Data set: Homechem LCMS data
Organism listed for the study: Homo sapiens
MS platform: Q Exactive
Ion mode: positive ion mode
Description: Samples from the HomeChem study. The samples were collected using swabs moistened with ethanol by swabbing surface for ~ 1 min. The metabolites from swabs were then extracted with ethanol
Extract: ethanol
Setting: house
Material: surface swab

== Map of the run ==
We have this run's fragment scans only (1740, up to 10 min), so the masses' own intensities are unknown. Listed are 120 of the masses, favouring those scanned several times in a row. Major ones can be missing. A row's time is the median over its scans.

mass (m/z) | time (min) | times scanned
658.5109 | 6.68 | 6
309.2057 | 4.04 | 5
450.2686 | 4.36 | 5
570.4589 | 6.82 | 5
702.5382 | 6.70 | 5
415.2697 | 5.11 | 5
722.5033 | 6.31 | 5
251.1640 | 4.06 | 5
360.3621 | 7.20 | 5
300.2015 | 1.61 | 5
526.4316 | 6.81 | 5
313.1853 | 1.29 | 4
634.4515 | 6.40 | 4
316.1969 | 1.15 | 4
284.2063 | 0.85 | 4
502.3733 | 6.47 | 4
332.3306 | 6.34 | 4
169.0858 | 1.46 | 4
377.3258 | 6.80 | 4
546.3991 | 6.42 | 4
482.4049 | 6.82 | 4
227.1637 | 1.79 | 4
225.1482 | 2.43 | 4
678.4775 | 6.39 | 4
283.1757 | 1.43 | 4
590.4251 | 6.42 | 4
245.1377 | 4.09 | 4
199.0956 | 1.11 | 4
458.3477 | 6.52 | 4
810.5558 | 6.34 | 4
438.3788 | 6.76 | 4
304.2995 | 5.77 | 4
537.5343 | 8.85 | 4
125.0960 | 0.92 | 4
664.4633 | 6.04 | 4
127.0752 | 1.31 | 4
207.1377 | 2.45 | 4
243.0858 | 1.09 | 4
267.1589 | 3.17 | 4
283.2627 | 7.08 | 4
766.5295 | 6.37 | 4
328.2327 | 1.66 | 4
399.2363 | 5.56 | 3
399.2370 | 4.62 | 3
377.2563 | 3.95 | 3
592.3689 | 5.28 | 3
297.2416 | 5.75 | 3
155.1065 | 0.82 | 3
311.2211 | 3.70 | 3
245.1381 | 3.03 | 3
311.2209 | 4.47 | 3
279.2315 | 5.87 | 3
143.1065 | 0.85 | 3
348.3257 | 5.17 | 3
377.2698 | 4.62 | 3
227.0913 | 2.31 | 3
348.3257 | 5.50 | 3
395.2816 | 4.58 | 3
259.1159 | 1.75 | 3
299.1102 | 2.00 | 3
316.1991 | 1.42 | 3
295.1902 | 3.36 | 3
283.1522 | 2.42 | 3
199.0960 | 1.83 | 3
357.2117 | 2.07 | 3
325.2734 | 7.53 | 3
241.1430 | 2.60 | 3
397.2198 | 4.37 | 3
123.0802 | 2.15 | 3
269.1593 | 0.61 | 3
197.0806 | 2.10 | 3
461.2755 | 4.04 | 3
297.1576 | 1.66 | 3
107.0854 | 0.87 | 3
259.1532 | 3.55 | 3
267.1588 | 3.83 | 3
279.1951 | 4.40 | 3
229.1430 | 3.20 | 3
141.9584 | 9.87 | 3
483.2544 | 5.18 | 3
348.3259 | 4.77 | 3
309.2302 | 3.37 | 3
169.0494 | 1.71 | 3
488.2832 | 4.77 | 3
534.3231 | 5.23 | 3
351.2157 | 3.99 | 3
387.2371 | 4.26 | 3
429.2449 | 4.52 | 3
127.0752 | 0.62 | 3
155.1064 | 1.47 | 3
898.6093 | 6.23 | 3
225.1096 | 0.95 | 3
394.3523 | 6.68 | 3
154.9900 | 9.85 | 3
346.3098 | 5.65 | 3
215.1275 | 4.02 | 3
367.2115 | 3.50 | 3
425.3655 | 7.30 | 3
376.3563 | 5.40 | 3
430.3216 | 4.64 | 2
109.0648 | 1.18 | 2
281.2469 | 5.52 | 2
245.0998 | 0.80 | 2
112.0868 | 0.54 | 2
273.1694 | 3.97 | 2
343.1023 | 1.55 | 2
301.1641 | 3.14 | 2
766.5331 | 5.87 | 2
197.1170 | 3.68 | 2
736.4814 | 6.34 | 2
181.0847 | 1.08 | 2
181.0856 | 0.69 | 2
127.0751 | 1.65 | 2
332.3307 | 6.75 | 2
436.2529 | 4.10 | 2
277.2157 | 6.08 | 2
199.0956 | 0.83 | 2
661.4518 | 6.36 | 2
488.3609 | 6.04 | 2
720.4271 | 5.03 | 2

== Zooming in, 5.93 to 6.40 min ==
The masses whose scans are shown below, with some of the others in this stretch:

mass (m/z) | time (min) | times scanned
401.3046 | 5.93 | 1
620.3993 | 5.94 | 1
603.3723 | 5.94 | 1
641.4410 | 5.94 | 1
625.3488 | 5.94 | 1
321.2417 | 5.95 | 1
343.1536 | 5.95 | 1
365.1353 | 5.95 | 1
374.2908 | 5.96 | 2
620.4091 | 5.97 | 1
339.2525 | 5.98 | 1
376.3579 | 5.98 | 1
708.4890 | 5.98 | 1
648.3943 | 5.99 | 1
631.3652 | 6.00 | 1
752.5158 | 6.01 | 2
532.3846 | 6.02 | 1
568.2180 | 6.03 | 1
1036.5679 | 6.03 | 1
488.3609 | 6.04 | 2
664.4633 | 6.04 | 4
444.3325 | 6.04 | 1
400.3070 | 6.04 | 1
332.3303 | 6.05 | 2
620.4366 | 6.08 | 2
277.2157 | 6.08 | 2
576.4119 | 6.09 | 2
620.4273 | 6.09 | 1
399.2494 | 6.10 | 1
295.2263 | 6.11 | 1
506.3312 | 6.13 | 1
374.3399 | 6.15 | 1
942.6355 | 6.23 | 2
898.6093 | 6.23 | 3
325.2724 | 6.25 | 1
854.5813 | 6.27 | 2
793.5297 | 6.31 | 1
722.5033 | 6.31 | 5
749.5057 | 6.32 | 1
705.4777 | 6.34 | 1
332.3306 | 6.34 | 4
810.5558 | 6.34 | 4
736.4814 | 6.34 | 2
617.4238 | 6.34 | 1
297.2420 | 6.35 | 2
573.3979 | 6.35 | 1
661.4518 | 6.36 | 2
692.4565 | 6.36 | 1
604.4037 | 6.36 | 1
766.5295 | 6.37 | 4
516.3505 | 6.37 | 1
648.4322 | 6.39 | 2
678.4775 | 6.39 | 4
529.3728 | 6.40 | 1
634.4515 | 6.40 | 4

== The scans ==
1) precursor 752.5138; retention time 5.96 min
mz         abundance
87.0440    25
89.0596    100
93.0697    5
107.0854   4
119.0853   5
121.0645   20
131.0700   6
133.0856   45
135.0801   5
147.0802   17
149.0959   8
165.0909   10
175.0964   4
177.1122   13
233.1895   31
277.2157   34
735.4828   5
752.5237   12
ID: Tentatively CC(C)(C)CC(C)(C)c1ccc(OCCOCCOCCOCCOCCOCCOCCOCCOCCOCCOCCOCCO)cc1 (C38H70O13, [M+NH4]+). (p = 0.59).
Candidates for C38H70O13 [M+NH4]+, with the chance of each:
CC(C)(C)CC(C)(C)c1ccc(OCCOCCOCCOCCOCCOCCOCCOCCOCCOCCOCCOCCO)cc1 59%
CCCCCCCCc1ccc(OCCOCCOCCOCCOCCOCCOCCOCCOCCOCCOCCOCCO)cc1 8%
none of these 33%
Peak assignments:
277.2157 C18H29O2+
233.1895 C16H25O+
177.1122 C8H17O4+
165.0909 C10H13O2+
149.0959 C10H13O+
147.0802 C10H11O+
133.0856 C6H13O3+
131.0700 C6H11O3+
121.0645 C8H9O+
119.0853 C9H11+
93.0697 C7H9+
89.0596 C4H9O2+
87.0440 C4H7O2+

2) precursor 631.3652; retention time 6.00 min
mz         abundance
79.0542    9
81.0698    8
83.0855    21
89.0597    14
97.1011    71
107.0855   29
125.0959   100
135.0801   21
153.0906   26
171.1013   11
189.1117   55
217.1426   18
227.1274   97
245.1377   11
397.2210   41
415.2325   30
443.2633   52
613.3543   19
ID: C32H55O12+; most likely C32H54O12 as [M+H]+. No structure assigned. (p = 0.81).
Peak assignments:
443.2633 C23H39O8+
415.2325 C21H35O8+
397.2210 C21H33O7+
245.1377 C12H21O5+
227.1274 C12H19O4+
217.1426 C11H21O4+
189.1117 C9H17O4+
171.1013 C9H15O3+
153.0906 C9H13O2+
107.0855 C8H11+
97.1011 C7H13+
89.0597 C4H9O2+
83.0855 C6H11+
81.0698 C6H9+
79.0542 C6H7+

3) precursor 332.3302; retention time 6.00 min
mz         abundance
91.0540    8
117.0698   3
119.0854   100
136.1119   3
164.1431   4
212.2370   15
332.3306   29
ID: [M]+ of C23H42N; probably dodecyl-[(4-ethylphenyl)methyl]-dimethylazanium, CCCCCCCCCCCC[N+](C)(C)Cc1ccc(CC)cc1 or a near isomer. (p = 0.72).
Peak assignments:
332.3306 precursor
212.2370 C14H30N+
119.0854 C9H11+
91.0540 C7H7+

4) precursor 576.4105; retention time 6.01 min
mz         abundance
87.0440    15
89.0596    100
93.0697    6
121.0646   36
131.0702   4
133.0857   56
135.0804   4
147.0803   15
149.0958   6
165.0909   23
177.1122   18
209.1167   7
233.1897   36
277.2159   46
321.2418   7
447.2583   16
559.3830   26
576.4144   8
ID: Tentatively Anapoe-X-114, CC(C)(C)CC(C)(C)c1ccc(OCCOCCOCCOCCOCCOCCOCCOCCO)cc1 (C30H54O9, [M+NH4]+). (p = 0.53).
Candidates for C30H54O9 [M+NH4]+, with the chance of each:
Anapoe-X-114, CC(C)(C)CC(C)(C)c1ccc(OCCOCCOCCOCCOCCOCCOCCOCCO)cc1 53%
CCCCCCCCc1ccc(OCCOCCOCCOCCOCCOCCOCCOCCO)cc1 11%
none of these 36%
Peak assignments:
576.4144 precursor
559.3830 C30H55O9+ (loss of NH3)
447.2583 C22H39O9+
277.2159 C18H29O2+
233.1897 C16H25O+
209.1167 C12H17O3+
177.1122 C8H17O4+
165.0909 C10H13O2+
149.0958 C10H13O+
147.0803 C10H11O+
133.0857 C6H13O3+
131.0702 C6H11O3+
121.0646 C8H9O+
93.0697 C7H9+
89.0596 C4H9O2+
87.0440 C4H7O2+

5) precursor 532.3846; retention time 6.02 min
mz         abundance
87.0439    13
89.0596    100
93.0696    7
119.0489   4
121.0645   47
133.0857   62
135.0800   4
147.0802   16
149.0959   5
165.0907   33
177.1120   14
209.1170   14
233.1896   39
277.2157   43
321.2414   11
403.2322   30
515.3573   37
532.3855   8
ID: [M+NH4]+ of C28H50O8, probably CC(C)(C)CC(C)(C)c1ccc(OCCOCCOCCOCCOCCOCCOCCO)cc1. (p = 0.78).
Candidates for C28H50O8 [M+NH4]+, with the chance of each:
CC(C)(C)CC(C)(C)c1ccc(OCCOCCOCCOCCOCCOCCOCCO)cc1 78%
none of these 22%
Peak assignments:
532.3855 precursor
515.3573 C28H51O8+ (loss of NH3)
403.2322 C20H35O8+ (*c1ccc(OCCOCCOCCOCCOCCOCCOCCO)cc1)
277.2157 C18H29O2+ (*CCOCCOc1ccc(C(C)(C)CC(C)(C)C)cc1)
233.1896 C16H25O+ (*CCOc1ccc(C(C)(C)CC(C)(C)C)cc1)
209.1170 C12H17O3+
165.0907 C10H13O2+
149.0959 C10H13O+
147.0802 C10H11O+
121.0645 C8H9O+
93.0696 C7H9+
87.0439 C4H7O2+

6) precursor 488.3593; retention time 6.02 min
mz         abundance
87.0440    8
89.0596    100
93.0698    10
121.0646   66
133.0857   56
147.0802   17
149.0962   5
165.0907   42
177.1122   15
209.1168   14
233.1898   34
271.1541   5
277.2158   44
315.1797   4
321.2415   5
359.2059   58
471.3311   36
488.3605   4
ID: [M+NH4]+ of C26H46O7, probably CC(C)(C)CC(C)(C)c1ccc(OCCOCCOCCOCCOCCOCCO)cc1. (p = 0.78).
Candidates for C26H46O7 [M+NH4]+, with the chance of each:
CC(C)(C)CC(C)(C)c1ccc(OCCOCCOCCOCCOCCOCCO)cc1 78%
none of these 22%
Peak assignments:
488.3605 precursor
471.3311 C26H47O7+ (loss of NH3)
359.2059 C18H31O7+ (*c1ccc(OCCOCCOCCOCCOCCOCCO)cc1)
315.1797 C16H27O6+
271.1541 C14H23O5+
233.1898 C16H25O+ (*CCOc1ccc(C(C)(C)CC(C)(C)C)cc1)
209.1168 C12H17O3+
165.0907 C10H13O2+
149.0962 C10H13O+
147.0802 C10H11O+
121.0646 C8H9O+
93.0698 C7H9+
87.0440 C4H7O2+

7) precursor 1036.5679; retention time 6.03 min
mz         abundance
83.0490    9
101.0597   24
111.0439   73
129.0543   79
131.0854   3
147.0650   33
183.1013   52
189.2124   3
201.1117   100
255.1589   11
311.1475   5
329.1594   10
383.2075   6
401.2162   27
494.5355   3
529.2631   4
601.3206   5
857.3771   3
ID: C50H86NO21+; most likely C50H82O21 as [M+NH4]+. No structure assigned. (p = 0.80).
Peak assignments:
601.3206 C30H49O12+
401.2162 C20H33O8+
383.2075 C20H31O7+
329.1594 C16H25O7+
311.1475 C16H23O6+
255.1589 C14H23O4+
201.1117 C10H17O4+
183.1013 C10H15O3+
147.0650 C6H11O4+
129.0543 C6H9O3+
111.0439 C6H7O2+
101.0597 C5H9O2+
83.0490 C5H7O+

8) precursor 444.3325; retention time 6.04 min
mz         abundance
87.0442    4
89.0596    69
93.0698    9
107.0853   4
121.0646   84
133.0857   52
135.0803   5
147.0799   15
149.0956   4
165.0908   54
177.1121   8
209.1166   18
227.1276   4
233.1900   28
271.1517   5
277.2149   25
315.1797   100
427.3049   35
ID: [M+NH4]+ of C24H42O6, probably CC(C)(C)CC(C)(C)c1ccc(OCCOCCOCCOCCOCCO)cc1. (p = 0.76).
Candidates for C24H42O6 [M+NH4]+, with the chance of each:
CC(C)(C)CC(C)(C)c1ccc(OCCOCCOCCOCCOCCO)cc1 76%
none of these 24%
Peak assignments:
427.3049 C24H43O6+ (loss of NH3)
315.1797 C16H27O6+ (*c1ccc(OCCOCCOCCOCCOCCO)cc1)
233.1900 C16H25O+ (*CCOc1ccc(C(C)(C)CC(C)(C)C)cc1)
227.1276 C12H19O4+
209.1166 C12H17O3+
165.0908 C10H13O2+
147.0799 C10H11O+
121.0646 C8H9O+
93.0698 C7H9+

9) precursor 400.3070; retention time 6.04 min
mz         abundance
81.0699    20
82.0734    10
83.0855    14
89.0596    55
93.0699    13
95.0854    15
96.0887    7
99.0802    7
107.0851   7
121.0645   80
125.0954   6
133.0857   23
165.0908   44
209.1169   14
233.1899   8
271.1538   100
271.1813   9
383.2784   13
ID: C22H42NO5+; most likely C22H38O5 as [M+NH4]+. No structure assigned. A better scan would help confirm this. (p = 0.86).
Candidates for C22H38O5 [M+NH4]+, with the chance of each:
Triton X-45(n=4), CC(C)(C)CC(C)(C)c1ccc(OCCOCCOCCOCCO)cc1 33%
none of these 67%
Peak assignments:
383.2784 C22H39O5+ (loss of NH3)
271.1538 C14H23O5+
209.1169 C12H17O3+
165.0908 C10H13O2+
121.0645 C8H9O+
107.0851 C8H11+
99.0802 C6H11O+
95.0854 C7H11+
93.0699 C7H9+
83.0855 C6H11+
81.0699 C6H9+

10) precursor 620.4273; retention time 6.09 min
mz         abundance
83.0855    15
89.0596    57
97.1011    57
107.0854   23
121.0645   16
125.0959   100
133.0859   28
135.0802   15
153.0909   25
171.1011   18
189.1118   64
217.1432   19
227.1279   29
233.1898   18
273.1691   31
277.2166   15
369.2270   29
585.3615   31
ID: Tentative formulas, best first: C32H63NO8P+, score 0.79. The first would be C32H62NO8P as [M+H]+. If C32H63NO8P+: assigned product ions: 277.2166 C18H29O2+, 273.1691 C14H25O5+, 233.1898 C16H25O+, 227.1279 C12H19O4+, 217.1432 C11H21O4+, 189.1118 C9H17O4+, 171.1011 C9H15O3+, 153.0909 C9H13O2+, 121.0645 C8H9O+, 107.0854 C8H11+, 97.1011 C7H13+, 83.0855 C6H11+. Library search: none.

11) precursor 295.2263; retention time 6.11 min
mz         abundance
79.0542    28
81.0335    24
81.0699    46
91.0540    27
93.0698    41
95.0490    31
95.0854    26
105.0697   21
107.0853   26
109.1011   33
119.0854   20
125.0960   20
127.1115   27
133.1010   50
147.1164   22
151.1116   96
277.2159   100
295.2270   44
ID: C18H31O3+; most likely C18H30O3 as [M+H]+. No structure assigned. (p = 0.96). Class: Fatty Acyls.
Peak assignments:
295.2270 precursor
277.2159 C18H29O2+ (loss of H2O)
151.1116 C10H15O+
147.1164 C11H15+
133.1010 C10H13+
127.1115 C8H15O+
119.0854 C9H11+
109.1011 C8H13+
107.0853 C8H11+
105.0697 C8H9+
95.0854 C7H11+
95.0490 C6H7O+
93.0698 C7H9+
91.0540 C7H7+
81.0699 C6H9+
81.0335 C5H5O+
79.0542 C6H7+

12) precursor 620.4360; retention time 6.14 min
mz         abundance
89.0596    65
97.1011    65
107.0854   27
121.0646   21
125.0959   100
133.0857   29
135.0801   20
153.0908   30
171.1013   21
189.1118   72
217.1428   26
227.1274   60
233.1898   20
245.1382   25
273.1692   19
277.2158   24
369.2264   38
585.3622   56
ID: [M+NH4]+ of C32H58O10; a weak lead is CCCCCCCCc1ccc(OCCOCCOCCOCCOCCOCCOCCOCCOCCO)cc1 or something close to it. A better scan would help confirm this. (p = 0.51).
Candidates for C32H58O10 [M+NH4]+, with the chance of each:
CCCCCCCCc1ccc(OCCOCCOCCOCCOCCOCCOCCOCCOCCO)cc1 16%
Igepal CA, CC(C)(C)CC(C)(C)c1ccc(OCCOCCOCCOCCOCCOCCOCCOCCOCCO)cc1 15%
none of these 69%
Peak assignments:
277.2158 C18H29O2+
273.1692 C14H25O5+
245.1382 C12H21O5+
233.1898 C16H25O+
227.1274 C12H19O4+
217.1428 C11H21O4+
189.1118 C9H17O4+
171.1013 C9H15O3+
153.0908 C9H13O2+
133.0857 C6H13O3+
121.0646 C8H9O+
107.0854 C8H11+
97.1011 C7H13+
89.0596 C4H9O2+

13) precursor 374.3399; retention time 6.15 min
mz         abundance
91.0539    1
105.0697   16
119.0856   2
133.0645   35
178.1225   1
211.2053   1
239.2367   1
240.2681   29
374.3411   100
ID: C25H44NO+; most likely C25H44NO as [M]+. No structure assigned. (p = 0.80).
Candidates for C25H44NO [M]+, with the chance of each:
CCCCCCCCCCCCCC[N+](C)(C)Cc1ccc(C(C)=O)cc1 (in silico) 20%
none of these 80%
Peak assignments:
374.3411 precursor
240.2681 C16H34N+
133.0645 C9H9O+
119.0856 C9H11+
105.0697 C8H9+

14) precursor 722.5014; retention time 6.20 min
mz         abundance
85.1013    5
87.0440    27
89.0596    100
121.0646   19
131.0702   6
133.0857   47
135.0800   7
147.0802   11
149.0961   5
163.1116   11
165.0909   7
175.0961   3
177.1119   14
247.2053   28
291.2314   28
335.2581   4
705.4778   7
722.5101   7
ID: [M+NH4]+ of C37H68O12; a weak lead is CCCCCCCCCc1ccc(OCCOCCOCCOCCOCCOCCOCCOCCOCCOCCOCCO)cc1 or something close to it. (p = 0.52).
Candidates for C37H68O12 [M+NH4]+, with the chance of each:
CCCCCCCCCc1ccc(OCCOCCOCCOCCOCCOCCOCCOCCOCCOCCOCCO)cc1 34%
CCCCCCC(C)(C)c1ccc(OCCOCCOCCOCCOCCOCCOCCOCCOCCOCCOCCO)cc1 9%
CCC(C)CCC(CC)c1ccc(OCCOCCOCCOCCOCCOCCOCCOCCOCCOCCOCCO)cc1 4%
none of these 53%
Peak assignments:
722.5101 precursor
705.4778 C37H69O12+ (loss of NH3)
335.2581 C21H35O3+
291.2314 C19H31O2+
247.2053 C17H27O+
177.1119 C8H17O4+
165.0909 C10H13O2+
163.1116 C11H15O+
149.0961 C10H13O+
147.0802 C10H11O+
133.0857 C6H13O3+
131.0702 C6H11O3+
121.0646 C8H9O+
89.0596 C4H9O2+
87.0440 C4H7O2+
85.1013 C6H13+

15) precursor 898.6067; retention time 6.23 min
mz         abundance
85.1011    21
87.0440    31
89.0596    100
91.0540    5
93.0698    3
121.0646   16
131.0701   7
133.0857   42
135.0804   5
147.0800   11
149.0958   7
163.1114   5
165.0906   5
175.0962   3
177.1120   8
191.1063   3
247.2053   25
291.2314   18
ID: [M+NH4]+ of C45H84O16; a weak lead is CCCCCCCCCc1ccc(OCCOCCOCCOCCOCCOCCOCCOCCOCCOCCOCCOCCOCCOCCOCCO)cc1 or something close to it. (p = 0.52).
Candidates for C45H84O16 [M+NH4]+, with the chance of each:
CCCCCCCCCc1ccc(OCCOCCOCCOCCOCCOCCOCCOCCOCCOCCOCCOCCOCCOCCOCCO)cc1 39%
CCC(C)CCC(CC)c1ccc(OCCOCCOCCOCCOCCOCCOCCOCCOCCOCCOCCOCCOCCOCCOCCO)cc1 4%
none of these 57%
Peak assignments:
291.2314 C19H31O2+
247.2053 C17H27O+
177.1120 C8H17O4+
165.0906 C10H13O2+
163.1114 C11H15O+
149.0958 C10H13O+
147.0800 C10H11O+
133.0857 C6H13O3+
131.0701 C6H11O3+
121.0646 C8H9O+
91.0540 C7H7+
89.0596 C4H9O2+
87.0440 C4H7O2+
85.1011 C6H13+

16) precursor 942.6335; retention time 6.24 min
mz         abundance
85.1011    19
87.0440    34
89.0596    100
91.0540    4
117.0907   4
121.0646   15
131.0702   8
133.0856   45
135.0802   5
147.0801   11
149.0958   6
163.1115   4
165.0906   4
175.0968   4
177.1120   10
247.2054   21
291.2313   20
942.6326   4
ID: [M+NH4]+ of C47H88O17; a weak lead is CCCCCCCCCc1ccc(OCCOCCOCCOCCOCCOCCOCCOCCOCCOCCOCCOCCOCCOCCOCCOCCO)cc1 or something close to it. (p = 0.52).
Candidates for C47H88O17 [M+NH4]+, with the chance of each:
CCCCCCCCCc1ccc(OCCOCCOCCOCCOCCOCCOCCOCCOCCOCCOCCOCCOCCOCCOCCOCCO)cc1 37%
CCCCCCC(C)(C)c1ccc(OCCOCCOCCOCCOCCOCCOCCOCCOCCOCCOCCOCCOCCOCCOCCOCCO)cc1 7%
CCCCCC(C)(CC)c1ccc(OCCOCCOCCOCCOCCOCCOCCOCCOCCOCCOCCOCCOCCOCCOCCOCCO)cc1 6%
CCCC(C)(CC(C)C)c1ccc(OCCOCCOCCOCCOCCOCCOCCOCCOCCOCCOCCOCCOCCOCCOCCOCCO)cc1 6%
none of these 44%
Peak assignments:
942.6326 precursor
291.2313 C19H31O2+
247.2054 C17H27O+
177.1120 C8H17O4+
175.0968 C8H15O4+
149.0958 C10H13O+
147.0801 C10H11O+
133.0856 C6H13O3+
131.0702 C6H11O3+
121.0646 C8H9O+
91.0540 C7H7+
89.0596 C4H9O2+
87.0440 C4H7O2+
85.1011 C6H13+

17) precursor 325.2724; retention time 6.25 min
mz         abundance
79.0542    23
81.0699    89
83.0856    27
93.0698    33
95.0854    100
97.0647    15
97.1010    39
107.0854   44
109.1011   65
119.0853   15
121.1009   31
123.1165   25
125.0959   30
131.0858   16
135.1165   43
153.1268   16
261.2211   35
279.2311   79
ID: C20H37O3+; most likely C20H36O3 as [M+H]+. No structure assigned. (p = 0.86). Class: Fatty Acyls.
Peak assignments:
279.2311 C18H31O2+ (loss of C2H6O)
261.2211 C18H29O+
153.1268 C10H17O+
135.1165 C10H15+
131.0858 C10H11+
123.1165 C9H15+
121.1009 C9H13+
119.0853 C9H11+
109.1011 C8H13+
107.0854 C8H11+
97.1010 C7H13+
97.0647 C6H9O+
95.0854 C7H11+
93.0698 C7H9+
83.0856 C6H11+
81.0699 C6H9+
79.0542 C6H7+

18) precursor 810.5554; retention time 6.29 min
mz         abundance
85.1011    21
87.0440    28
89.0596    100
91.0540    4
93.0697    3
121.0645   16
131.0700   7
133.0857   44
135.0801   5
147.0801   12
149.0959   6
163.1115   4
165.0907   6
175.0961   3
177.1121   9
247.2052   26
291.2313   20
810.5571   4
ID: [M+NH4]+ of C41H76O14; a weak lead is CCCCCCCCCc1ccc(OCCOCCOCCOCCOCCOCCOCCOCCOCCOCCOCCOCCOCCO)cc1 or something close to it. (p = 0.52).
Candidates for C41H76O14 [M+NH4]+, with the chance of each:
CCCCCCCCCc1ccc(OCCOCCOCCOCCOCCOCCOCCOCCOCCOCCOCCOCCOCCO)cc1 23%
CCCCCCC(C)(C)c1ccc(OCCOCCOCCOCCOCCOCCOCCOCCOCCOCCOCCOCCOCCO)cc1 5%
CCC(C)CCC(CC)c1ccc(OCCOCCOCCOCCOCCOCCOCCOCCOCCOCCOCCOCCOCCO)cc1 5%
CCCCCC(C)(CC)c1ccc(OCCOCCOCCOCCOCCOCCOCCOCCOCCOCCOCCOCCOCCO)cc1 3%
none of these 64%
Peak assignments:
810.5571 precursor
291.2313 C19H31O2+
247.2052 C17H27O+
177.1121 C8H17O4+
165.0907 C10H13O2+
163.1115 C11H15O+
149.0959 C10H13O+
147.0801 C10H11O+
133.0857 C6H13O3+
131.0700 C6H11O3+
121.0645 C8H9O+
89.0596 C4H9O2+
87.0440 C4H7O2+
85.1011 C6H13+

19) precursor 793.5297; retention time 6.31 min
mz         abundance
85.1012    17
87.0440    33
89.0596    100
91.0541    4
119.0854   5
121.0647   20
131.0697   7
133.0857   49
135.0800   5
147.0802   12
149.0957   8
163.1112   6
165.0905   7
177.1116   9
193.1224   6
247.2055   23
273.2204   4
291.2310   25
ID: Appears at about the same time as scan 18, and the two masses fit one molecule, C41H76O14, as [M+NH4]+ there and [M+H]+ here. [M+H]+ of C41H76O14; a weak lead is CCCCCCCCCc1ccc(OCCOCCOCCOCCOCCOCCOCCOCCOCCOCCOCCOCCOCCO)cc1 or something close to it. (p = 0.52).
Candidates for C41H76O14 [M+H]+, with the chance of each:
CCCCCCCCCc1ccc(OCCOCCOCCOCCOCCOCCOCCOCCOCCOCCOCCOCCOCCO)cc1 31%
CCC(C)CCC(CC)c1ccc(OCCOCCOCCOCCOCCOCCOCCOCCOCCOCCOCCOCCOCCO)cc1 5%
CCCCCCC(C)(C)c1ccc(OCCOCCOCCOCCOCCOCCOCCOCCOCCOCCOCCOCCOCCO)cc1 3%
none of these 61%
Peak assignments:
291.2310 C19H31O2+
273.2204 C19H29O+
247.2055 C17H27O+
193.1224 C12H17O2+
177.1116 C8H17O4+
165.0905 C10H13O2+
163.1112 C11H15O+
149.0957 C10H13O+
147.0802 C10H11O+
133.0857 C6H13O3+
131.0697 C6H11O3+
121.0647 C8H9O+
119.0854 C9H11+
91.0541 C7H7+
89.0596 C4H9O2+
87.0440 C4H7O2+
85.1012 C6H13+

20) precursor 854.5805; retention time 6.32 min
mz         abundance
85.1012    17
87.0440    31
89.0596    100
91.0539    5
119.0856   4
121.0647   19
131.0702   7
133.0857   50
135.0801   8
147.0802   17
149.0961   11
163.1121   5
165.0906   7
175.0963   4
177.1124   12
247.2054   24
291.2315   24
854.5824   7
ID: [M+NH4]+ of C43H80O15; a weak lead is CCCCCCCCCc1ccc(OCCOCCOCCOCCOCCOCCOCCOCCOCCOCCOCCOCCOCCOCCO)cc1 or something close to it. (p = 0.52).
Candidates for C43H80O15 [M+NH4]+, with the chance of each:
CCCCCCCCCc1ccc(OCCOCCOCCOCCOCCOCCOCCOCCOCCOCCOCCOCCOCCOCCO)cc1 33%
CCC(C)CCC(CC)c1ccc(OCCOCCOCCOCCOCCOCCOCCOCCOCCOCCOCCOCCOCCOCCO)cc1 6%
CCCCCCC(C)(C)c1ccc(OCCOCCOCCOCCOCCOCCOCCOCCOCCOCCOCCOCCOCCOCCO)cc1 4%
none of these 57%
Peak assignments:
854.5824 precursor
291.2315 C19H31O2+
247.2054 C17H27O+
177.1124 C8H17O4+
165.0906 C10H13O2+
163.1121 C11H15O+
149.0961 C10H13O+
147.0802 C10H11O+
133.0857 C6H13O3+
131.0702 C6H11O3+
121.0647 C8H9O+
119.0856 C9H11+
91.0539 C7H7+
89.0596 C4H9O2+
87.0440 C4H7O2+
85.1012 C6H13+

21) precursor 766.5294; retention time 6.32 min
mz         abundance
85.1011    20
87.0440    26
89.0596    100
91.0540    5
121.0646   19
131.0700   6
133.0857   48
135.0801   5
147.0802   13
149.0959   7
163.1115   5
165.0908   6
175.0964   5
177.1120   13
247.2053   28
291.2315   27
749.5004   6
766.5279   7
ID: [M+NH4]+ of C39H72O13; a weak lead is CCCCCCCCCc1ccc(OCCOCCOCCOCCOCCOCCOCCOCCOCCOCCOCCOCCO)cc1 or something close to it. (p = 0.52).
Candidates for C39H72O13 [M+NH4]+, with the chance of each:
CCCCCCCCCc1ccc(OCCOCCOCCOCCOCCOCCOCCOCCOCCOCCOCCOCCO)cc1 33%
CCCCCCC(C)(C)c1ccc(OCCOCCOCCOCCOCCOCCOCCOCCOCCOCCOCCOCCO)cc1 4%
none of these 63%
Peak assignments:
766.5279 precursor
749.5004 C39H73O13+ (loss of NH3)
291.2315 C19H31O2+
247.2053 C17H27O+
177.1120 C8H17O4+
175.0964 C8H15O4+
165.0908 C10H13O2+
163.1115 C11H15O+
149.0959 C10H13O+
147.0802 C10H11O+
133.0857 C6H13O3+
131.0700 C6H11O3+
121.0646 C8H9O+
91.0540 C7H7+
89.0596 C4H9O2+
87.0440 C4H7O2+
85.1011 C6H13+

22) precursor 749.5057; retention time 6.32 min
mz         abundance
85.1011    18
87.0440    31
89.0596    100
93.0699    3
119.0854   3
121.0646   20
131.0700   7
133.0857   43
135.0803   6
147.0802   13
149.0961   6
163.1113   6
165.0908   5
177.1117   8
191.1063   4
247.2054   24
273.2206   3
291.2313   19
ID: Comes out with scan 21, and together they fit one molecule, C39H72O13, as [M+NH4]+ there and [M+H]+ here. [M+H]+ of C39H72O13; a weak lead is CCCCCCCCCc1ccc(OCCOCCOCCOCCOCCOCCOCCOCCOCCOCCOCCOCCO)cc1 or something close to it. (p = 0.52).
Candidates for C39H72O13 [M+H]+, with the chance of each:
CCCCCCCCCc1ccc(OCCOCCOCCOCCOCCOCCOCCOCCOCCOCCOCCOCCO)cc1 38%
none of these 62%
Peak assignments:
291.2313 C19H31O2+
247.2054 C17H27O+
177.1117 C8H17O4+
165.0908 C10H13O2+
163.1113 C11H15O+
149.0961 C10H13O+
147.0802 C10H11O+
133.0857 C6H13O3+
131.0700 C6H11O3+
121.0646 C8H9O+
89.0596 C4H9O2+
87.0440 C4H7O2+
85.1011 C6H13+

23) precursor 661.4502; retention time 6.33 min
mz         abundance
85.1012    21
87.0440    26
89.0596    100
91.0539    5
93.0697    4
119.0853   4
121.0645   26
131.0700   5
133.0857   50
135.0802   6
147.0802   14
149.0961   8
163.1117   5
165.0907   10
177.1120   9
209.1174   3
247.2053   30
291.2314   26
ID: [M+H]+ of C35H64O11; a weak lead is CCCCCCCCCc1ccc(OCCOCCOCCOCCOCCOCCOCCOCCOCCOCCO)cc1 or something close to it. (p = 0.52).
Candidates for C35H64O11 [M+H]+, with the chance of each:
CCCCCCCCCc1ccc(OCCOCCOCCOCCOCCOCCOCCOCCOCCOCCO)cc1 28%
CC(C)C(C)CC(C)(C)c1ccc(OCCOCCOCCOCCOCCOCCOCCOCCOCCOCCO)cc1 7%
CCCCCCC(C)(C)c1ccc(OCCOCCOCCOCCOCCOCCOCCOCCOCCOCCO)cc1 3%
CCC(C)CCC(CC)c1ccc(OCCOCCOCCOCCOCCOCCOCCOCCOCCOCCO)cc1 3%
CC(C)CCCCCCc1ccc(OCCOCCOCCOCCOCCOCCOCCOCCOCCOCCO)cc1 3%
none of these 56%
Peak assignments:
291.2314 C19H31O2+
247.2053 C17H27O+
177.1120 C8H17O4+
165.0907 C10H13O2+
163.1117 C11H15O+
149.0961 C10H13O+
147.0802 C10H11O+
133.0857 C6H13O3+
131.0700 C6H11O3+
121.0645 C8H9O+
93.0697 C7H9+
91.0539 C7H7+
89.0596 C4H9O2+
87.0440 C4H7O2+
85.1012 C6H13+

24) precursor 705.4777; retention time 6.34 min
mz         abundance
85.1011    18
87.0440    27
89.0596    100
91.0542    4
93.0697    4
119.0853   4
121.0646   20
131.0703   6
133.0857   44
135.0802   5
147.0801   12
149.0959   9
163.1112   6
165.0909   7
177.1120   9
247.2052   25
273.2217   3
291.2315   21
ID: Appears at about the same time as scan 14, and the two masses fit one molecule, C37H68O12, as [M+NH4]+ there and [M+H]+ here. [M+H]+ of C37H68O12; a weak lead is CCCCCCCCCc1ccc(OCCOCCOCCOCCOCCOCCOCCOCCOCCOCCOCCO)cc1 or something close to it. (p = 0.52).
Candidates for C37H68O12 [M+H]+, with the chance of each:
CCCCCCCCCc1ccc(OCCOCCOCCOCCOCCOCCOCCOCCOCCOCCOCCO)cc1 38%
CCCCCCC(C)(C)c1ccc(OCCOCCOCCOCCOCCOCCOCCOCCOCCOCCOCCO)cc1 4%
CCC(C)CCC(CC)c1ccc(OCCOCCOCCOCCOCCOCCOCCOCCOCCOCCOCCO)cc1 3%
none of these 55%
Peak assignments:
291.2315 C19H31O2+
247.2052 C17H27O+
177.1120 C8H17O4+
165.0909 C10H13O2+
163.1112 C11H15O+
149.0959 C10H13O+
147.0801 C10H11O+
133.0857 C6H13O3+
131.0703 C6H11O3+
121.0646 C8H9O+
93.0697 C7H9+
91.0542 C7H7+
89.0596 C4H9O2+
87.0440 C4H7O2+
85.1011 C6H13+

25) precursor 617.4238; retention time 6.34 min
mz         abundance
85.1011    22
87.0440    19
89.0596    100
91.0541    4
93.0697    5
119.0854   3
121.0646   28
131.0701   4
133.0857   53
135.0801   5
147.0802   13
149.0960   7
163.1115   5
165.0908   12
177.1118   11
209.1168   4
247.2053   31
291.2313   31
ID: [M+H]+ of C33H60O10, probably Nonoxynol-9, CCCCCCCCCc1ccc(OCCOCCOCCOCCOCCOCCOCCOCCOCCO)cc1. (p = 0.73).
Candidates for C33H60O10 [M+H]+, with the chance of each:
Nonoxynol-9, CCCCCCCCCc1ccc(OCCOCCOCCOCCOCCOCCOCCOCCOCCO)cc1 73%
CCC(C)CC(C)(CC)c1ccc(OCCOCCOCCOCCOCCOCCOCCOCCOCCO)cc1 4%
none of these 23%
Peak assignments:
291.2313 C19H31O2+ (*CCOCCOc1ccc(CCCCCCCCC)cc1)
247.2053 C17H27O+ (*CCOc1ccc(CCCCCCCCC)cc1)
177.1118 C8H17O4+ (*CCOCCOCCOCCO)
165.0908 C10H13O2+
163.1115 C11H15O+
149.0960 C10H13O+
147.0802 C10H11O+
133.0857 C6H13O3+ (*CCOCCOCCO)
131.0701 C6H11O3+
121.0646 C8H9O+
93.0697 C7H9+
89.0596 C4H9O2+ (*CCOCCO)
87.0440 C4H7O2+
85.1011 C6H13+ (*CCCCCC)

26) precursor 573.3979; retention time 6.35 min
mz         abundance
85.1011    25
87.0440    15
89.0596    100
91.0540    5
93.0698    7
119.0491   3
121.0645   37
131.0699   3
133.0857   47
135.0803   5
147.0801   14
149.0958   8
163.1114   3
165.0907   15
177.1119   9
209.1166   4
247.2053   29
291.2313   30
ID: [M+H]+ of C31H56O9; a weak lead is CCCCCCCCCc1ccc(OCCOCCOCCOCCOCCOCCOCCOCCO)cc1 or something close to it. (p = 0.52).
Candidates for C31H56O9 [M+H]+, with the chance of each:
CCCCCCCCCc1ccc(OCCOCCOCCOCCOCCOCCOCCOCCO)cc1 25%
CCCCCCC(C)(C)c1ccc(OCCOCCOCCOCCOCCOCCOCCOCCO)cc1 6%
CCC(C)CCC(CC)c1ccc(OCCOCCOCCOCCOCCOCCOCCOCCO)cc1 3%
none of these 66%
Peak assignments:
291.2313 C19H31O2+
247.2053 C17H27O+
165.0907 C10H13O2+
149.0958 C10H13O+
147.0801 C10H11O+
121.0645 C8H9O+
93.0698 C7H9+
91.0540 C7H7+
87.0440 C4H7O2+
85.1011 C6H13+

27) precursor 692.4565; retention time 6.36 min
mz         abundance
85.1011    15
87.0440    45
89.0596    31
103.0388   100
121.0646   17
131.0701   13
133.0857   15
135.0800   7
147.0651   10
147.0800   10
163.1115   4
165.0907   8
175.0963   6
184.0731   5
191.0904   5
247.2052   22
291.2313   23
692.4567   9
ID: [M+NH4]+ of C35H62O12; a weak lead is CCCCCCCCCc1ccc(OCCOCCOCCOCCOCCOCCOCCOCCOCCOCC(=O)O)cc1 or something close to it. (p = 0.52).
Candidates for C35H62O12 [M+NH4]+, with the chance of each:
CCCCCCCCCc1ccc(OCCOCCOCCOCCOCCOCCOCCOCCOCCOCC(=O)O)cc1 27%
CCC(C)CCC(CC)c1ccc(OCCOCCOCCOCCOCCOCCOCCOCCOCCOCC(=O)O)cc1 3%
none of these 70%
Peak assignments:
692.4567 precursor
291.2313 C19H31O2+
247.2052 C17H27O+
191.0904 C8H15O5+
175.0963 C8H15O4+
165.0907 C10H13O2+
147.0800 C10H11O+
147.0651 C6H11O4+
133.0857 C6H13O3+
131.0701 C6H11O3+
121.0646 C8H9O+
103.0388 C4H7O3+
89.0596 C4H9O2+
87.0440 C4H7O2+
85.1011 C6H13+

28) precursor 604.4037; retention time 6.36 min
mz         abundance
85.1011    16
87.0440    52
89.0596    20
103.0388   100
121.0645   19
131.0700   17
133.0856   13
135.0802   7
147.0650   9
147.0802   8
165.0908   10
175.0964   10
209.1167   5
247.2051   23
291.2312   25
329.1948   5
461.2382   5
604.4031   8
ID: [M+NH4]+ of C31H54O10; a weak lead is CCCCCCCCCc1ccc(OCCOCCOCCOCCOCCOCCOCCOCC(=O)O)cc1 or something close to it. (p = 0.53). Class: Phenol ethers.
Candidates for C31H54O10 [M+NH4]+, with the chance of each:
CCCCCCCCCc1ccc(OCCOCCOCCOCCOCCOCCOCCOCC(=O)O)cc1 39%
CCC(C)CCC(CC)c1ccc(OCCOCCOCCOCCOCCOCCOCCOCC(=O)O)cc1 5%
CCCCCCC(C)(C)c1ccc(OCCOCCOCCOCCOCCOCCOCCOCC(=O)O)cc1 (in silico) 3%
none of these 53%
Peak assignments:
604.4031 precursor
461.2382 C22H37O10+
329.1948 C17H29O6+
291.2312 C19H31O2+
247.2051 C17H27O+
209.1167 C12H17O3+
175.0964 C8H15O4+
165.0908 C10H13O2+
147.0802 C10H11O+
147.0650 C6H11O4+
133.0856 C6H13O3+
131.0700 C6H11O3+
121.0645 C8H9O+
103.0388 C4H7O3+
89.0596 C4H9O2+
87.0440 C4H7O2+
85.1011 C6H13+

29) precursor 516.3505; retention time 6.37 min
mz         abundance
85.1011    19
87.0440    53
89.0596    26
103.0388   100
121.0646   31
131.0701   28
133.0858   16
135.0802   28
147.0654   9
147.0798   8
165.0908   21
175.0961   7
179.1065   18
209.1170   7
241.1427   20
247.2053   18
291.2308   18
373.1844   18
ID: [M+NH4]+ of C27H46O8; a weak lead is CCCCCCCCCc1ccc(OCCOCCOCCOCCOCCOCC(=O)O)cc1 or something close to it. (p = 0.52).
Candidates for C27H46O8 [M+NH4]+, with the chance of each:
CCCCCCCCCc1ccc(OCCOCCOCCOCCOCCOCC(=O)O)cc1 42%
CCC(C)CCC(CC)c1ccc(OCCOCCOCCOCCOCCOCC(=O)O)cc1 8%
none of these 50%
Peak assignments:
373.1844 C18H29O8+
291.2308 C19H31O2+
247.2053 C17H27O+
241.1427 C13H21O4+
209.1170 C12H17O3+
179.1065 C11H15O2+
175.0961 C8H15O4+
165.0908 C10H13O2+
147.0798 C10H11O+
147.0654 C6H11O4+
131.0701 C6H11O3+
121.0646 C8H9O+
103.0388 C4H7O3+
87.0440 C4H7O2+
85.1011 C6H13+

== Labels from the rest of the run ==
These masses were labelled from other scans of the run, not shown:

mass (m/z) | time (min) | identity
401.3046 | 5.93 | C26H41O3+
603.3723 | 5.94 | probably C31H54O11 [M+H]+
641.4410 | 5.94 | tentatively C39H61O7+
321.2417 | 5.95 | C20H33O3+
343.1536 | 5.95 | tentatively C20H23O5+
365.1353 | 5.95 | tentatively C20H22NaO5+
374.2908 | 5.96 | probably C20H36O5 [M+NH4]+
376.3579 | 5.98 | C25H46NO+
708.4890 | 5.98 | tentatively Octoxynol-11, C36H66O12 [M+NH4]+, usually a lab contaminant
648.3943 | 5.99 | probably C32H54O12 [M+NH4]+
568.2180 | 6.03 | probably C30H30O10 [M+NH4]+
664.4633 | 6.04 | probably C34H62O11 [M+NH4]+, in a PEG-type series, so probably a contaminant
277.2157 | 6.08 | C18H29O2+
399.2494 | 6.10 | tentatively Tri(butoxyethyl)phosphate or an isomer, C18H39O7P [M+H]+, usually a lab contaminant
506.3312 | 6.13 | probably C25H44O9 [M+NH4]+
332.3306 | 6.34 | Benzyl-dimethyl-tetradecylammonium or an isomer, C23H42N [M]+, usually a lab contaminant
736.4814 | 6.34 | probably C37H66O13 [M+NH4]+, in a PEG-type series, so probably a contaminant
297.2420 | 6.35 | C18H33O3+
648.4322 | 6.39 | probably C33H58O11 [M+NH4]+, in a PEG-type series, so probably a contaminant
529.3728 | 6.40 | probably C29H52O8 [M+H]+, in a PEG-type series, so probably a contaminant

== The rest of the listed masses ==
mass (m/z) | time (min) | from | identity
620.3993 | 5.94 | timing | probably [M+NH4]+ of the molecule that gives 603.3723 (C31H54O11)
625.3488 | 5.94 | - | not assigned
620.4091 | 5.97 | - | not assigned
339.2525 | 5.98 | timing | probably [M+H-H2O]+ of the molecule that gives 374.2908 (C20H36O5)
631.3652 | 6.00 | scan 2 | probably C32H54O12 [M+H]+
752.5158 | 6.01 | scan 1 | tentatively CC(C)(C)CC(C)(C)c1ccc(OCCOCCOCCOCCOCCOCCOCCOCCOCCOCCOCCOCCO)cc1, C38H70O13 [M+NH4]+, usually a lab contaminant
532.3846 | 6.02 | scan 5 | likely CC(C)(C)CC(C)(C)c1ccc(OCCOCCOCCOCCOCCOCCOCCO)cc1, C28H50O8 [M+NH4]+, usually a lab contaminant
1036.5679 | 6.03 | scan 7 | probably C50H82O21 [M+NH4]+
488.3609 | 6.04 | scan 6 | likely CC(C)(C)CC(C)(C)c1ccc(OCCOCCOCCOCCOCCOCCO)cc1, C26H46O7 [M+NH4]+, usually a lab contaminant
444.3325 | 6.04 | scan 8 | likely CC(C)(C)CC(C)(C)c1ccc(OCCOCCOCCOCCOCCO)cc1, C24H42O6 [M+NH4]+, usually a lab contaminant
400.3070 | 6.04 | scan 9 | probably C22H38O5 [M+NH4]+
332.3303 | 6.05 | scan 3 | likely dodecyl-[(4-ethylphenyl)methyl]-dimethylazanium or an isomer, C23H42N [M]+, usually a lab contaminant
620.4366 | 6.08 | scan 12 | tentatively CCCCCCCCc1ccc(OCCOCCOCCOCCOCCOCCOCCOCCOCCO)cc1 or an isomer, C32H58O10 [M+NH4]+, usually a lab contaminant
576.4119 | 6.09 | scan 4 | tentatively Anapoe-X-114, C30H54O9 [M+NH4]+, usually a lab contaminant
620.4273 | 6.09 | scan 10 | not assigned
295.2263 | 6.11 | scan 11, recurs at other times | probably C18H30O3 [M+H]+ (perhaps background, or a peak's tail)
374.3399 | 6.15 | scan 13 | probably C25H44NO [M]+
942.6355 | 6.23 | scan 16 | tentatively CCCCCCCCCc1ccc(OCCOCCOCCOCCOCCOCCOCCOCCOCCOCCOCCOCCOCCOCCOCCOCCO)cc1 or an isomer, C47H88O17 [M+NH4]+, usually a lab contaminant
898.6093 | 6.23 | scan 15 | tentatively CCCCCCCCCc1ccc(OCCOCCOCCOCCOCCOCCOCCOCCOCCOCCOCCOCCOCCOCCOCCO)cc1 or an isomer, C45H84O16 [M+NH4]+, usually a lab contaminant
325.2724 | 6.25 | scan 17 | probably C20H36O3 [M+H]+
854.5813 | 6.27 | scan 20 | tentatively CCCCCCCCCc1ccc(OCCOCCOCCOCCOCCOCCOCCOCCOCCOCCOCCOCCOCCOCCO)cc1 or an isomer, C43H80O15 [M+NH4]+, usually a lab contaminant
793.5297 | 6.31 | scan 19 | tentatively CCCCCCCCCc1ccc(OCCOCCOCCOCCOCCOCCOCCOCCOCCOCCOCCOCCOCCO)cc1 or an isomer, C41H76O14 [M+H]+, usually a lab contaminant
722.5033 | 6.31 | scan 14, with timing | probably [M+NH4]+ of the molecule that gives 705.4777 (C37H68O12), usually a lab contaminant
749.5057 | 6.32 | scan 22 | tentatively CCCCCCCCCc1ccc(OCCOCCOCCOCCOCCOCCOCCOCCOCCOCCOCCOCCO)cc1 or an isomer, C39H72O13 [M+H]+, usually a lab contaminant
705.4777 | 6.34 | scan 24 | tentatively CCCCCCCCCc1ccc(OCCOCCOCCOCCOCCOCCOCCOCCOCCOCCOCCO)cc1 or an isomer, C37H68O12 [M+H]+, usually a lab contaminant
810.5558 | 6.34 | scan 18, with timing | probably [M+NH4]+ of the molecule that gives 793.5297 (C41H76O14), usually a lab contaminant
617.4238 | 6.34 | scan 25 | likely Nonoxynol-9, C33H60O10 [M+H]+, usually a lab contaminant
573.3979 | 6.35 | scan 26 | tentatively CCCCCCCCCc1ccc(OCCOCCOCCOCCOCCOCCOCCOCCO)cc1 or an isomer, C31H56O9 [M+H]+, usually a lab contaminant
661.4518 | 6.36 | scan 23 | tentatively CCCCCCCCCc1ccc(OCCOCCOCCOCCOCCOCCOCCOCCOCCOCCO)cc1 or an isomer, C35H64O11 [M+H]+, usually a lab contaminant
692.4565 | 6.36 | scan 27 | tentatively CCCCCCCCCc1ccc(OCCOCCOCCOCCOCCOCCOCCOCCOCCOCC(=O)O)cc1 or an isomer, C35H62O12 [M+NH4]+, usually a lab contaminant
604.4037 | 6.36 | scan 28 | tentatively CCCCCCCCCc1ccc(OCCOCCOCCOCCOCCOCCOCCOCC(=O)O)cc1 or an isomer, C31H54O10 [M+NH4]+, usually a lab contaminant
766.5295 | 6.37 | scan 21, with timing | probably [M+NH4]+ of the molecule that gives 749.5057 (C39H72O13), usually a lab contaminant
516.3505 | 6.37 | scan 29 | tentatively CCCCCCCCCc1ccc(OCCOCCOCCOCCOCCOCC(=O)O)cc1 or an isomer, C27H46O8 [M+NH4]+, usually a lab contaminant
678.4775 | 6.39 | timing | probably [M+NH4]+ of the molecule that gives 661.4518 (C35H64O11), usually a lab contaminant
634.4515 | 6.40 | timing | probably [M+NH4]+ of the molecule that gives 617.4238 (likely Nonoxynol-9), usually a lab contaminant

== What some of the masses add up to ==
- At 5.94 min, 2 masses probably come from one molecule, C31H54O11: 603.3723 [M+H]+ and 620.3993 [M+NH4]+.
- At 5.96 min, 2 masses probably come from one molecule, C20H36O5: 374.2908 [M+NH4]+ and 339.2525 [M+H-H2O]+.
- At 6.31 min, 2 masses probably come from one molecule, tentatively CCCCCCCCCc1ccc(OCCOCCOCCOCCOCCOCCOCCOCCOCCOCCOCCOCCOCCO)cc1 or an isomer (C41H76O14), usually a lab contaminant: 793.5297 [M+H]+ and 810.5558 [M+NH4]+.
- At 6.32 min, 2 masses probably come from one molecule, tentatively CCCCCCCCCc1ccc(OCCOCCOCCOCCOCCOCCOCCOCCOCCOCCOCCOCCO)cc1 or an isomer (C39H72O13), usually a lab contaminant: 749.5057 [M+H]+ and 766.5295 [M+NH4]+.
- At 6.34 min, 2 masses probably come from one molecule, tentatively CCCCCCCCCc1ccc(OCCOCCOCCOCCOCCOCCOCCOCCOCCOCCOCCO)cc1 or an isomer (C37H68O12), usually a lab contaminant: 705.4777 [M+H]+ and 722.5033 [M+NH4]+.
- At 6.34 min, 2 masses probably come from one molecule, likely Nonoxynol-9 (C33H60O10), usually a lab contaminant: 617.4238 [M+H]+ and 634.4515 [M+NH4]+.
- At 6.36 min, 2 masses probably come from one molecule, tentatively CCCCCCCCCc1ccc(OCCOCCOCCOCCOCCOCCOCCOCCOCCOCCO)cc1 or an isomer (C35H64O11), usually a lab contaminant: 661.4518 [M+H]+ and 678.4775 [M+NH4]+.